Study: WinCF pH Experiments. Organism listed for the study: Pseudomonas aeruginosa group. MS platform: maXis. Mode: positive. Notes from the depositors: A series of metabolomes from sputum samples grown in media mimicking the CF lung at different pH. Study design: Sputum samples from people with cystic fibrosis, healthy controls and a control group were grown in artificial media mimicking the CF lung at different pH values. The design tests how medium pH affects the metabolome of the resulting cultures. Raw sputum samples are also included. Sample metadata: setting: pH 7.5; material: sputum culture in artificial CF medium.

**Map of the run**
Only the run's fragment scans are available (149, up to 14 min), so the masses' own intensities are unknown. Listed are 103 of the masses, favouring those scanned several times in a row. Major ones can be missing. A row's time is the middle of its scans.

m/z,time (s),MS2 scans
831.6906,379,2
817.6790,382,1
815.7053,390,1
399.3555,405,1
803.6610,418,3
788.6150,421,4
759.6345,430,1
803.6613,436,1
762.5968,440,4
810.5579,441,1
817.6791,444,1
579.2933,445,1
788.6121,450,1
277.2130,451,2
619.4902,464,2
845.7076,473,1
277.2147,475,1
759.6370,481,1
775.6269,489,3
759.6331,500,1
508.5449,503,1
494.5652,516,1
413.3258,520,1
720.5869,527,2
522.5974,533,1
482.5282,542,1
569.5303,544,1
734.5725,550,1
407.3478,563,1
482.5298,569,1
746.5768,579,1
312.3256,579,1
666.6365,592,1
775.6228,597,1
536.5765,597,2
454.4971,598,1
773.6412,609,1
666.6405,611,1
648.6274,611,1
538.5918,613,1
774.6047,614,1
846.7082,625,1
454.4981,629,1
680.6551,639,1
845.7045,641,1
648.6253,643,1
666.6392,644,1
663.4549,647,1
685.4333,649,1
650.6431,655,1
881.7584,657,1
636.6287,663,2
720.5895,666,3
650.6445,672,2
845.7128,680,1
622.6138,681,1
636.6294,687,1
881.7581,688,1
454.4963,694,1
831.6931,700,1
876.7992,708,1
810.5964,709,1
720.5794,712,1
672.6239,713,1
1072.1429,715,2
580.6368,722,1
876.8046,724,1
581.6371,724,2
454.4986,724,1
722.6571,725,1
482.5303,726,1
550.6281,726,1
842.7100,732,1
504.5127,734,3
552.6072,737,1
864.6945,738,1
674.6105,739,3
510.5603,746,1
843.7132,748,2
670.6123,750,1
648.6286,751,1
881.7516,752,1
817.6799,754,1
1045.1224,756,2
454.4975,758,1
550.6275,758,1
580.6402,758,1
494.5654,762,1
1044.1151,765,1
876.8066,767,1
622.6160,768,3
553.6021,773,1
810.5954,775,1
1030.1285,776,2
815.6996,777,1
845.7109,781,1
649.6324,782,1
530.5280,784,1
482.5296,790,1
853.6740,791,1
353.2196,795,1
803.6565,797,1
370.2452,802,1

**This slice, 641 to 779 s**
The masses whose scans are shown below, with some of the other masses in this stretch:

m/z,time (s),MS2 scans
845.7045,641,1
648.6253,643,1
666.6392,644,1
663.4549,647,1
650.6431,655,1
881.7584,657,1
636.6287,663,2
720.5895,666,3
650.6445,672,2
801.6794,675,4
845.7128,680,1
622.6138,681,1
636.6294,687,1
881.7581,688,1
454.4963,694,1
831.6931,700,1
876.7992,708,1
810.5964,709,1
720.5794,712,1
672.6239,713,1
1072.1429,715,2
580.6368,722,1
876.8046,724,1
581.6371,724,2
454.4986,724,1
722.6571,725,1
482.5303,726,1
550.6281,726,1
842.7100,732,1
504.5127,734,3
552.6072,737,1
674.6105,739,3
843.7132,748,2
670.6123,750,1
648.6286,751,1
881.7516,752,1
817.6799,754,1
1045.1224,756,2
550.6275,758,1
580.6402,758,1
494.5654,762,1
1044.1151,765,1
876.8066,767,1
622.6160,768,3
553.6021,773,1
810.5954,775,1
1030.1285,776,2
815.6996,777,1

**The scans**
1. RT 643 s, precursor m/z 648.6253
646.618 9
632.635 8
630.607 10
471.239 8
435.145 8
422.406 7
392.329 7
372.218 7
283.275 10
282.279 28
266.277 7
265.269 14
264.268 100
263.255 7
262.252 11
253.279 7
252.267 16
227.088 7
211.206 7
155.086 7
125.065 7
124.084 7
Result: The fragments point to ceramide: Cer 18:1;O2/24:1, C42H81NO3, [M+H]+. Double-bond positions are not determined.
Peaks:
  155.086 C12H11+
  211.206 C14H27O+
  252.267 C17H34N+
  262.252 C18H32N+
  264.268 C18H34N+
  282.279 C18H36NO+

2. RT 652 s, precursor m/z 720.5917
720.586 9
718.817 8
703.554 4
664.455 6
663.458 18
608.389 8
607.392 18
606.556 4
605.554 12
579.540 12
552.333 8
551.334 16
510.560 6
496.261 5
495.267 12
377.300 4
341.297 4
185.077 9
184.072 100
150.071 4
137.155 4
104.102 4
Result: ether phosphatidylcholine; PC O-32:0; C40H82NO7P; [M+H]+.
Peaks:
  510.560 C34H72NO+
  720.586 C40H83NO7P+ precursor

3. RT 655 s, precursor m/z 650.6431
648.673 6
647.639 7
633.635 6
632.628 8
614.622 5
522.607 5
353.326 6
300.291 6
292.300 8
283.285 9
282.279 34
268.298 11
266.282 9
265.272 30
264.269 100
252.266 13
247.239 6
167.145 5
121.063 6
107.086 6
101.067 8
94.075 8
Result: [M+H]+ of Cer 18:1;O2/24:0, C42H83NO3 (rule-based lipid annotation).
Peaks:
  107.086 C8H11+
  264.269 C18H34N+
  268.298 C18H38N+
  282.279 C18H36NO+
  292.300 C20H38N+
  300.291 C18H38NO2+
  614.622 C42H80NO+ (2 H2O lost)

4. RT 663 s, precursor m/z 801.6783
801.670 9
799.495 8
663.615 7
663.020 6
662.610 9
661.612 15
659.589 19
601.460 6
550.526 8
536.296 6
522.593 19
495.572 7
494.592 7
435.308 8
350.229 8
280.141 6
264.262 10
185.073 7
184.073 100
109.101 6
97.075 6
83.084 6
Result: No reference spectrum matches. Formula: undetermined. By mass alone: 109.101 C8H13+, 83.084 C6H11+.

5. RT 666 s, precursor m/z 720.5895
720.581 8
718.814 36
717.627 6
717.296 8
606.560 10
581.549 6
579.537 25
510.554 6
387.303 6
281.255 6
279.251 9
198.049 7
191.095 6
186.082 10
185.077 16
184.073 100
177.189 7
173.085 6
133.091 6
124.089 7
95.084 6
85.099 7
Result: ether phosphatidylcholine; PC O-32:0; C40H82NO7P; [M+H]+.
Peaks:
  579.537 C37H71O4+
  581.549 C37H73O4+
  606.560 C35H77NO4P+
  720.581 C40H83NO7P+ precursor

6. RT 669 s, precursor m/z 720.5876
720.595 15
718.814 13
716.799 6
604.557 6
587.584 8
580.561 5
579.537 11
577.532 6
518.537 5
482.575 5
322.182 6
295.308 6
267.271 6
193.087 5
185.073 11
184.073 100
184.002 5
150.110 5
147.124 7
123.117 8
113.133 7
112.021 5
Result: Level 3: PC O-32:0 | C40H82NO7P | [M+H]+.
Peaks:
  113.133 C8H17+
  123.117 C9H15+
  193.087 C11H13O3+
  577.532 C34H74O4P+
  579.537 C37H71O4+
  720.595 C40H83NO7P+ precursor

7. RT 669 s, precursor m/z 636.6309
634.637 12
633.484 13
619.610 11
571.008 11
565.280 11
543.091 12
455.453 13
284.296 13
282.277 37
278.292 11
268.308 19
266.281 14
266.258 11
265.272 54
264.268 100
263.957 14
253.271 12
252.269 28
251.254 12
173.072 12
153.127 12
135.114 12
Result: ceramide; Cer 18:1;O2/23:0; C41H81NO3; [M+H]+.
Peaks:
  153.127 C10H17O+
  252.269 C17H34N+
  264.268 C18H34N+
  284.296 C18H38NO+

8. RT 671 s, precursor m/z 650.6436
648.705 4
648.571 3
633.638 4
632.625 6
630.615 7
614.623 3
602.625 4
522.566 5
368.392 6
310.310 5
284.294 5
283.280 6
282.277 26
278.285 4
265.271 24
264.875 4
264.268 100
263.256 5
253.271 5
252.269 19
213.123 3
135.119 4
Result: Fragments are those of a ceramide. Mass fits Cer 18:1;O2/24:0, C42H83NO3, as [M+H]+.
Peaks:
  252.269 C17H34N+
  264.268 C18H34N+
  282.277 C18H36NO+
  284.294 C18H38NO+
  310.310 C20H40NO+
  602.625 C41H80NO+ (CH4O2 lost)

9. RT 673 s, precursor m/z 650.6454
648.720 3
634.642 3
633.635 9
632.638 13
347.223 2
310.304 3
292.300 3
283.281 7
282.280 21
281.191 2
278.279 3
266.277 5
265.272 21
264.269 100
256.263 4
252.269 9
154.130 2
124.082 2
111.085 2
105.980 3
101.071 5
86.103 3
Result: The fragments point to ceramide: Cer 18:1;O2/24:0, C42H83NO3, [M+H]+.
Peaks:
  252.269 C17H34N+
  264.269 C18H34N+
  282.280 C18H36NO+

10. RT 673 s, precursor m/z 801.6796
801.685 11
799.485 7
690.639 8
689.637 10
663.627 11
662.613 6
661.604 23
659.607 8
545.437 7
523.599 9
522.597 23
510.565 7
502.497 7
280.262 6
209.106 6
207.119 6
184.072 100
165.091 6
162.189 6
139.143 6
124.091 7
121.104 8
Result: Level 3: SM 41:1;O2 | C46H93N2O6P | [M+H]+.
Peaks:
  165.091 C10H13O2+
  280.262 C18H34NO+
  502.497 C34H64NO+
  522.597 C36H76N+
  659.607 C40H84O4P+
  801.685 C46H94N2O6P+ precursor

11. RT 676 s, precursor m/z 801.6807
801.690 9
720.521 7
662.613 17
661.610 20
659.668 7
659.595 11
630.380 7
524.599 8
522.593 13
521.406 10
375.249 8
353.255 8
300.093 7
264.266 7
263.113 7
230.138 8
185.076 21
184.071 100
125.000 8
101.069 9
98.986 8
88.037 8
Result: Ion formula probably C46H94N2O6P+. Much of the strong signal is not assigned to this ion.

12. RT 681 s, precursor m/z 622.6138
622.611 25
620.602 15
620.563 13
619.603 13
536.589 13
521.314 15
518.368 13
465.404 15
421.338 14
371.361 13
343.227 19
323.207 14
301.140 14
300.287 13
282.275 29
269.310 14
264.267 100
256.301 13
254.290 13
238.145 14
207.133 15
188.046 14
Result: Probably Cer 40:1;O2, C40H79NO3, as [M+H]+. Much of the strong signal is not assigned to this ion.

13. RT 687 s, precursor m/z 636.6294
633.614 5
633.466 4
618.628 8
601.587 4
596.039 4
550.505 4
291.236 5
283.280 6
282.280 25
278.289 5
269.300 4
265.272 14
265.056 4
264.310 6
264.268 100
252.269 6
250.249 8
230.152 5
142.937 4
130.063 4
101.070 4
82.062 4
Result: Cer 18:1;O2/23:0, C41H81NO3, [M+H]+; ceramide by its class-specific fragments.
Peaks:
  252.269 C17H34N+
  264.268 C18H34N+
  282.280 C18H36NO+

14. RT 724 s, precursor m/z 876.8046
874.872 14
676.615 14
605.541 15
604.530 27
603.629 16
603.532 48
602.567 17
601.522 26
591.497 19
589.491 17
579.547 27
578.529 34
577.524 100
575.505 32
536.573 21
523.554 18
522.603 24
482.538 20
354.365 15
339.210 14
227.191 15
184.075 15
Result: Ion formula C55H106NO6+; adduct and structure open.

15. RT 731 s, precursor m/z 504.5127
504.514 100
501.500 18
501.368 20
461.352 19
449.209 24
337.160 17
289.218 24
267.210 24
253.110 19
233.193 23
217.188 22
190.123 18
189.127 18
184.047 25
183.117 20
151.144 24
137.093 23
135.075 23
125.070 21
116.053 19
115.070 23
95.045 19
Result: Ion formula probably C32H67NNaO+. This ion alone may not settle the call. Much of the strong signal is not assigned to this ion.

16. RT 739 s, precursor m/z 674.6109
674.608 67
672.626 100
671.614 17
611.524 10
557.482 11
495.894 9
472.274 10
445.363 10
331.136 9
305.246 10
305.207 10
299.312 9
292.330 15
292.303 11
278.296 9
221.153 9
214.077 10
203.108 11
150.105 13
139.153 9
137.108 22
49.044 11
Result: Ion formula probably C41H81NNaO4+. This ion alone may not settle the call. Much of the strong signal is not assigned to this ion.

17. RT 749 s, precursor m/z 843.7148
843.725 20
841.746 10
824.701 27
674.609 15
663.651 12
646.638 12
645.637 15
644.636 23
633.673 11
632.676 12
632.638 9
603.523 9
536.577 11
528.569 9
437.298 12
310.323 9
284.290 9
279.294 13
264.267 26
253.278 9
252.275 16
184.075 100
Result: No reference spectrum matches. Formula: undetermined. Neutral losses: C6H12O6 to 663.651.

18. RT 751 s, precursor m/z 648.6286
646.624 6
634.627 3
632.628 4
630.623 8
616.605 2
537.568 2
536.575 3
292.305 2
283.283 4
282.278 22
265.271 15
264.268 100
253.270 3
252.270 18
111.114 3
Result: ceramide; Cer 18:1;O2/24:1; C42H81NO3; [M+H]+.
Peaks:
  252.270 C17H34N+
  264.268 C18H34N+
  282.278 C18H36NO+

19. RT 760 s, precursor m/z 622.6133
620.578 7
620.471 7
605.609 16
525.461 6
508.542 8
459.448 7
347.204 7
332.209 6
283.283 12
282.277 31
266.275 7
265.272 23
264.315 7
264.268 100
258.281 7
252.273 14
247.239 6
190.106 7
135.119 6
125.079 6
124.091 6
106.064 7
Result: Cer 18:1;O2/22:0, C40H79NO3, [M+H]+; ceramide by its class-specific fragments.
Peaks:
  106.064 C7H8N+
  264.268 C18H34N+
  282.277 C18H36NO+
  508.542 C34H70NO+

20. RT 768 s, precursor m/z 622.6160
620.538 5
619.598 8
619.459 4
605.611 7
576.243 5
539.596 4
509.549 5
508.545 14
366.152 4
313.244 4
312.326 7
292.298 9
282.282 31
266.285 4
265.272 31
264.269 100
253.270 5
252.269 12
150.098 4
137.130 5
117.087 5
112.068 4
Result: The fragments point to ceramide: Cer 18:1;O2/22:0, C40H79NO3, [M+H]+.
Peaks:
  252.269 C17H34N+
  264.269 C18H34N+
  266.285 C18H36N+
  292.298 C20H38N+
  312.326 C20H42NO+
  508.545 C34H70NO+

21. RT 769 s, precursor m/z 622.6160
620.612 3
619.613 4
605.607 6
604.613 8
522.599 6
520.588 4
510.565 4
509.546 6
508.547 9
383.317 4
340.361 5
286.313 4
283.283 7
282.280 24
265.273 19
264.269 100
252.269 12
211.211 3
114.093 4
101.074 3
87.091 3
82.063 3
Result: Fragments are those of a ceramide. Mass fits Cer 18:1;O2/22:0, C40H79NO3, as [M+H]+.
Peaks:
  252.269 C17H34N+
  264.269 C18H34N+
  282.280 C18H36NO+
  508.547 C34H70NO+
  522.599 C36H76N+

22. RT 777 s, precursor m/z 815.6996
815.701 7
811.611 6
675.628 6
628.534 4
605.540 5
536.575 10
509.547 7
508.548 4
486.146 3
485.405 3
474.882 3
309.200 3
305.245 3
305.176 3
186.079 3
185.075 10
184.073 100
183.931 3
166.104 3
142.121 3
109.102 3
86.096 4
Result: Fragments are those of a sphingomyelin. Mass fits SM 42:1;O2, C47H95N2O6P, as [M+H]+. Only the total of carbons and double bonds is known.
Peaks:
  536.575 C36H74NO+
  605.540 C34H74N2O4P+
  815.701 C47H96N2O6P+ precursor

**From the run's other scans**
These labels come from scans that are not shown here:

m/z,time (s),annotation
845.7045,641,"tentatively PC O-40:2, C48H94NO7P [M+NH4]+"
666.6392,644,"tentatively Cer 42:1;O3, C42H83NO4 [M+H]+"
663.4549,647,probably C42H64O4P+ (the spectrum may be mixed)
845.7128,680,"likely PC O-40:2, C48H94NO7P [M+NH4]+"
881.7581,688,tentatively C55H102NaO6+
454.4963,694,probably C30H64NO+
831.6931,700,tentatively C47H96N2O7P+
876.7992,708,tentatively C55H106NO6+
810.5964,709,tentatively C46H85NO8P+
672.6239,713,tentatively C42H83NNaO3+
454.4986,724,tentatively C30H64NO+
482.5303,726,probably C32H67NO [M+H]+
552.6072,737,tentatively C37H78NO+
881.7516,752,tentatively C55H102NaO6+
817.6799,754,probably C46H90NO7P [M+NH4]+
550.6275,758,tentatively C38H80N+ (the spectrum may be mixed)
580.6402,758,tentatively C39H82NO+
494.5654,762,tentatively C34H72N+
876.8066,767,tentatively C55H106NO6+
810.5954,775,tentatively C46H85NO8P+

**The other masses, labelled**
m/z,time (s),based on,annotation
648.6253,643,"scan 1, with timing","Cer 18:1;O2/24:1, C42H81NO3 [M+H]+, though it may just be [M+H-H2O]+ of the molecule that gives 666.6392 (tentatively Cer 42:1;O3)"
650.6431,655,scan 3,"Cer 18:1;O2/24:0, C42H83NO3 [M+H]+"
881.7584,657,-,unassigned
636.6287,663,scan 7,"Cer 18:1;O2/23:0, C41H81NO3 [M+H]+"
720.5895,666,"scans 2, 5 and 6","PC O-32:0, C40H82NO7P [M+H]+"
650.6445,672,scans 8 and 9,"Cer 18:1;O2/24:0, C42H83NO3 [M+H]+"
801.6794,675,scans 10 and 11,"SM 41:1;O2, C46H93N2O6P [M+H]+"
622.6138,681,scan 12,"likely Cer 40:1;O2, C40H79NO3 [M+H]+ (the spectrum may be mixed)"
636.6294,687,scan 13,"Cer 18:1;O2/23:0, C41H81NO3 [M+H]+"
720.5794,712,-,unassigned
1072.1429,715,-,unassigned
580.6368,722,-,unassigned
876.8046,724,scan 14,probably C55H106NO6+
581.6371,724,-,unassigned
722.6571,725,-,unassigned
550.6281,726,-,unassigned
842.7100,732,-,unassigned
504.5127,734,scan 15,tentatively C32H67NNaO+ (the spectrum may be mixed)
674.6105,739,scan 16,tentatively C41H81NNaO4+ (the spectrum may be mixed)
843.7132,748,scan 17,unassigned
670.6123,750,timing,probably [M+Na]+ of the molecule that gives 648.6286 (Cer 18:1;O2/24:1)
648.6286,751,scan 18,"Cer 18:1;O2/24:1, C42H81NO3 [M+H]+"
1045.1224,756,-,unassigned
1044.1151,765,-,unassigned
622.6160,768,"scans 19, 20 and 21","Cer 18:1;O2/22:0, C40H79NO3 [M+H]+"
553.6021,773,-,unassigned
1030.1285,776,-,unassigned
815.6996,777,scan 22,"SM 42:1;O2, C47H95N2O6P [M+H]+"

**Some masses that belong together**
- At 751 s, 2 masses probably come from one molecule, Cer 18:1;O2/24:1 (C42H81NO3): 648.6286 [M+H]+ and 670.6123 [M+Na]+.